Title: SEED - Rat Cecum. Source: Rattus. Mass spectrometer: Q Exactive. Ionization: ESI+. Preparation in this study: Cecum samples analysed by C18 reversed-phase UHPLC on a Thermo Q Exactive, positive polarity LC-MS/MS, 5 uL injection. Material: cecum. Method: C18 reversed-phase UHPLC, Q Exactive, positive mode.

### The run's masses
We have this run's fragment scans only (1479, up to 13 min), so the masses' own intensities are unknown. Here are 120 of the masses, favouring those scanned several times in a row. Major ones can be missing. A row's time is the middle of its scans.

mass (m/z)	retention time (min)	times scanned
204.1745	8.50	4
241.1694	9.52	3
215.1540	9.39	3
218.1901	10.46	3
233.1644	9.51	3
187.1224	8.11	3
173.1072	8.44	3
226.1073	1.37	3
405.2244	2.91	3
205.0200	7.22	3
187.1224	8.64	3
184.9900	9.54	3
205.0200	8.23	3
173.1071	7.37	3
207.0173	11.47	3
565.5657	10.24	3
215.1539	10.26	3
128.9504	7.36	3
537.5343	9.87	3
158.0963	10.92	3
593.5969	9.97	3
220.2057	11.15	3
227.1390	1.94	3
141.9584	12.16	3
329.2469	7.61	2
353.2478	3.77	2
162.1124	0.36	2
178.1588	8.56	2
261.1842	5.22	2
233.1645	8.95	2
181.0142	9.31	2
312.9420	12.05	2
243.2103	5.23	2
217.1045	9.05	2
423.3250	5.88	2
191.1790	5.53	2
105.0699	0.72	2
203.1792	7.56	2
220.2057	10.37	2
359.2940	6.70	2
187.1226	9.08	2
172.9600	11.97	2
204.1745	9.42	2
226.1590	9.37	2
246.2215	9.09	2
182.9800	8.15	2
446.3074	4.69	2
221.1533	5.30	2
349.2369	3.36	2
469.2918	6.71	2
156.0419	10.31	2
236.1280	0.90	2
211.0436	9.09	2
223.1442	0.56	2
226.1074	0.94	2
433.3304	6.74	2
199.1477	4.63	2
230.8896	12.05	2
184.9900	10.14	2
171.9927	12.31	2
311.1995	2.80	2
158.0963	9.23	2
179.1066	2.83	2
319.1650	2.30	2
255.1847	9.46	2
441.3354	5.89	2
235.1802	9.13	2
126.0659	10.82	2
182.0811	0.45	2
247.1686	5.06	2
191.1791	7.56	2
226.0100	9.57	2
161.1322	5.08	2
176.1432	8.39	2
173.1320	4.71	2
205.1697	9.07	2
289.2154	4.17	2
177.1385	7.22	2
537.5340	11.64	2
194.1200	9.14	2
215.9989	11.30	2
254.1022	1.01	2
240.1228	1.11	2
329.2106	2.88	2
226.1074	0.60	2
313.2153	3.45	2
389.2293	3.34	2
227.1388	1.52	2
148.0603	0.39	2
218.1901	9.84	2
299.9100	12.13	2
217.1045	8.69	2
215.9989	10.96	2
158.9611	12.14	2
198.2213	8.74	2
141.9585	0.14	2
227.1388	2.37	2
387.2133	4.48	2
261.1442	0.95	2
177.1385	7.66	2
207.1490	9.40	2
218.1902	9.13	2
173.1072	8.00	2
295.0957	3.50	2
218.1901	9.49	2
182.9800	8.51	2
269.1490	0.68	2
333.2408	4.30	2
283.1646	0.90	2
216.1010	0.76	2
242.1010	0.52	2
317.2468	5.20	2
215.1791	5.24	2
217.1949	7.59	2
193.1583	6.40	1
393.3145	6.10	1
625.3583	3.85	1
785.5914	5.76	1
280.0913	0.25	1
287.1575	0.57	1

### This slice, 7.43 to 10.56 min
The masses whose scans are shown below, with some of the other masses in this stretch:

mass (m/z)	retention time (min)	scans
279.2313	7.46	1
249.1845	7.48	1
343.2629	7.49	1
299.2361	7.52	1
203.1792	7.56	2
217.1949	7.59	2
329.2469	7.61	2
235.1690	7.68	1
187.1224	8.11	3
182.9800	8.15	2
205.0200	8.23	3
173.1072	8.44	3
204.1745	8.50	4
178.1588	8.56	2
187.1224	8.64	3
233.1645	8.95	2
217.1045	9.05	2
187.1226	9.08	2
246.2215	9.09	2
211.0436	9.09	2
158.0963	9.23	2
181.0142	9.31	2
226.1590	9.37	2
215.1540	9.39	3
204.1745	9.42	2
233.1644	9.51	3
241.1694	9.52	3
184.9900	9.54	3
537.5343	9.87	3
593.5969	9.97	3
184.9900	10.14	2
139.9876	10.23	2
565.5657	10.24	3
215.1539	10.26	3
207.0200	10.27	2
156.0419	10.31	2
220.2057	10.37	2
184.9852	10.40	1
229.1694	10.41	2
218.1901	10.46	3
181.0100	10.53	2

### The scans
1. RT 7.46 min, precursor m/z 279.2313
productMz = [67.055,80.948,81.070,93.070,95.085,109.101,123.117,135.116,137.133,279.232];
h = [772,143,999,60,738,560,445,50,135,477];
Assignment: The ion is C18H31O2+.
Peak formulas, by exact mass:
- 279.232 C18H31O2+ precursor
- 137.133 C10H17+
- 135.116 C10H15+
- 123.117 C9H15+
- 109.101 C8H13+
- 95.085 C7H11+
- 93.070 C7H9+
- 81.070 C6H9+
- 67.055 C5H7+

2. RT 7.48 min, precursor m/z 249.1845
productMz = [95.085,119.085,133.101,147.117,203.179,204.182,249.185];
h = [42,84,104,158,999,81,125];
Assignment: C16H25O2+; most likely C16H24O2 as [M+H]+. No structure assigned.
Peak formulas, by exact mass:
- 249.185 C16H25O2+ precursor
- 203.179 C15H23+ (loss of CH2O2)
- 147.117 C11H15+
- 133.101 C10H13+
- 119.085 C9H11+
- 95.085 C7H11+

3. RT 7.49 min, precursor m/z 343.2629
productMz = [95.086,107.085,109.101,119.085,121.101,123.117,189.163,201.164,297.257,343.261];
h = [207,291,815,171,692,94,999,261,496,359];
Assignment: The ion is C23H35O2+.
Peak formulas, by exact mass:
- 343.261 C23H35O2+ precursor
- 297.257 C22H33+ (loss of CH2O2)
- 201.164 C15H21+
- 189.163 C14H21+
- 123.117 C9H15+
- 121.101 C9H13+
- 119.085 C9H11+
- 109.101 C8H13+
- 107.085 C8H11+
- 95.086 C7H11+

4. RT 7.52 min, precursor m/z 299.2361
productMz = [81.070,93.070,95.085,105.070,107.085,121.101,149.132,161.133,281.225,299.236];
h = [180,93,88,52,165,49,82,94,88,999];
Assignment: The ion is C21H31O+. Class: Steroids and steroid derivatives.
Peak formulas, by exact mass:
- 299.236 C21H31O+ precursor
- 281.225 C21H29+ (loss of H2O)
- 161.133 C12H17+
- 149.132 C11H17+
- 121.101 C9H13+
- 107.085 C8H11+
- 105.070 C8H9+
- 95.085 C7H11+
- 93.070 C7H9+
- 81.070 C6H9+

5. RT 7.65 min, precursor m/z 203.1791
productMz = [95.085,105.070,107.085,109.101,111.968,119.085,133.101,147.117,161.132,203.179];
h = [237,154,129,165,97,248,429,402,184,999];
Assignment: The ion is C15H23+.
Peak formulas, by exact mass:
- 203.179 C15H23+ precursor
- 161.132 C12H17+ (loss of C3H6)
- 147.117 C11H15+ (loss of C4H8)
- 133.101 C10H13+ (loss of C5H10)
- 119.085 C9H11+ (loss of C6H12)
- 109.101 C8H13+ (loss of C7H10)
- 107.085 C8H11+ (loss of C7H12)
- 105.070 C8H9+ (loss of C7H14)
- 95.085 C7H11+

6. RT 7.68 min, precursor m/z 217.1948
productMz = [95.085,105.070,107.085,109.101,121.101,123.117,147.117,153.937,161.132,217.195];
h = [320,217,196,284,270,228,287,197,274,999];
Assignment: The ion is C16H25+.
Peak formulas, by exact mass:
- 217.195 C16H25+ precursor
- 161.132 C12H17+ (loss of C4H8)
- 147.117 C11H15+ (loss of C5H10)
- 123.117 C9H15+ (loss of C7H10)
- 121.101 C9H13+ (loss of C7H12)
- 109.101 C8H13+
- 107.085 C8H11+
- 105.070 C8H9+
- 95.085 C7H11+

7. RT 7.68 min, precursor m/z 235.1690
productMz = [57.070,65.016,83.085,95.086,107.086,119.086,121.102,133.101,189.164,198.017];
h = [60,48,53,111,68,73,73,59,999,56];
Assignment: The ion is C15H23O2+.
Peak formulas, by exact mass:
- 189.164 C14H21+ (loss of CH2O2)
- 133.101 C10H13+
- 121.102 C9H13+
- 119.086 C9H11+
- 107.086 C8H11+
- 95.086 C7H11+
- 83.085 C6H11+
- 57.070 C4H9+

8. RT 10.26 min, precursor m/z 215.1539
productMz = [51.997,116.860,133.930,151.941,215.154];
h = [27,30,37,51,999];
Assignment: Ion formula probably C14H19N2+.

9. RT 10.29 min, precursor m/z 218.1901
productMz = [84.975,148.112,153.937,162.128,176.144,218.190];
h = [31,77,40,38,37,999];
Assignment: C15H24N+; most likely C15H23N as [M+H]+. No structure assigned.
Structure candidates for C15H23N [M+H]+, most likely first:
- 3,5,5,8,8-pentamethyl-6,7-dihydronaphthalen-2-amine, Cc1cc2c(cc1N)C(C)(C)CCC2(C)C (34%)
- 2,6-di(propan-2-yl)-N-prop-2-enylaniline, C=CCNc1c(C(C)C)cccc1C(C)C (4%)
- Myrmicarin 217, CCCc1c(CC)c2n3c1CCC3CCC2 (3%)
- none of these (59%)
Peak formulas, by exact mass:
- 218.190 C15H24N+ precursor
- 176.144 C12H18N+ (loss of C3H6)
- 162.128 C11H16N+ (loss of C4H8)
- 148.112 C10H14N+ (loss of C5H10)

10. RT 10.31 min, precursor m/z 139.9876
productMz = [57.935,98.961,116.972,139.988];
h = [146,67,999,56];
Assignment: Reads as inorganic or metal-containing ion.

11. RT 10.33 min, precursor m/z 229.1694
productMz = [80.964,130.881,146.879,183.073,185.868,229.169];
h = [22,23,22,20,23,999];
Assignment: Ion formula probably C15H21N2+. This scan alone may not settle the call.

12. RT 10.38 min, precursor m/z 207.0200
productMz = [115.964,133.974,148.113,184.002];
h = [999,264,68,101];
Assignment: Reads as inorganic or metal-containing ion. This scan alone may not settle the call.

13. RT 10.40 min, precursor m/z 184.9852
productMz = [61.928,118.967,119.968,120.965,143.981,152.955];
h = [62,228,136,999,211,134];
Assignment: Reads as inorganic or metal-containing ion.

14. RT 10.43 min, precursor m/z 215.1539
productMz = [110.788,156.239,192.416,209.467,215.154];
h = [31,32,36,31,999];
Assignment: Ion formula probably C14H19N2+. This scan alone may not settle the call.

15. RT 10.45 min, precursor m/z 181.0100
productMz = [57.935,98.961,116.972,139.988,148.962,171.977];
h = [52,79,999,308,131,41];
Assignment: Reads as inorganic or metal-containing ion.

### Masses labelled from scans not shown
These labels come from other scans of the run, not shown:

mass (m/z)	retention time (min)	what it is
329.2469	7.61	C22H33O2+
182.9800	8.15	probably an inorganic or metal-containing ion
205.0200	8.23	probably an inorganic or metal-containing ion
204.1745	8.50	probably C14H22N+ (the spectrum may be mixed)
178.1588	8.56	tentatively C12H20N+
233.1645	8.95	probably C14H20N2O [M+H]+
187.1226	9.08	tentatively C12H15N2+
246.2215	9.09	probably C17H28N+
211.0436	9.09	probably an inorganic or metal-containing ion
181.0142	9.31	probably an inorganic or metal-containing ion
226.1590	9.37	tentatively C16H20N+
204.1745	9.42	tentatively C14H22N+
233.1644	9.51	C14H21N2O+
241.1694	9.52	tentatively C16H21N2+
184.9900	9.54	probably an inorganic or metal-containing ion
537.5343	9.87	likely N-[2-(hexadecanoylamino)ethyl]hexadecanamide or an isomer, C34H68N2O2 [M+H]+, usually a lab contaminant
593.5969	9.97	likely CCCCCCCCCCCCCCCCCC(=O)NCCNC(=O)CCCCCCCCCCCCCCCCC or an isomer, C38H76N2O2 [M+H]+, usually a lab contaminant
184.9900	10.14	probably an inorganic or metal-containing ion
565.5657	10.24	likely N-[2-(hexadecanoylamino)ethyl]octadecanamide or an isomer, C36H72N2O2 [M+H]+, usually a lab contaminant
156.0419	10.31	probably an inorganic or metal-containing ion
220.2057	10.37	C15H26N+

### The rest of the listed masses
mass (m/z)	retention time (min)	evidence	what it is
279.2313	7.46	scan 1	C18H31O2+
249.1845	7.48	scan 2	probably C16H24O2 [M+H]+
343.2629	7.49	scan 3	C23H35O2+
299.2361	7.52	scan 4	C21H31O+
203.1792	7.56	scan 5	C15H23+
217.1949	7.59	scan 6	C16H25+
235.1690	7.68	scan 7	C15H23O2+
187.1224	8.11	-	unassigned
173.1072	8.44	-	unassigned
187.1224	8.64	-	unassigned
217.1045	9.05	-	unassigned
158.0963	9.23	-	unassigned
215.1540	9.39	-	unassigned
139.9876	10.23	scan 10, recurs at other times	probably an inorganic or metal-containing ion (perhaps background, or a peak's tail)
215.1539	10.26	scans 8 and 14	tentatively C14H19N2+
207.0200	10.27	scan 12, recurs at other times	probably an inorganic or metal-containing ion (perhaps background, or a peak's tail)
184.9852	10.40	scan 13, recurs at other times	probably an inorganic or metal-containing ion (perhaps background, or a peak's tail)
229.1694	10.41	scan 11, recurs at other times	tentatively C15H21N2+ (perhaps background, or a peak's tail)
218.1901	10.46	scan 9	probably C15H23N [M+H]+
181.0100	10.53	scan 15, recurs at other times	probably an inorganic or metal-containing ion (perhaps background, or a peak's tail)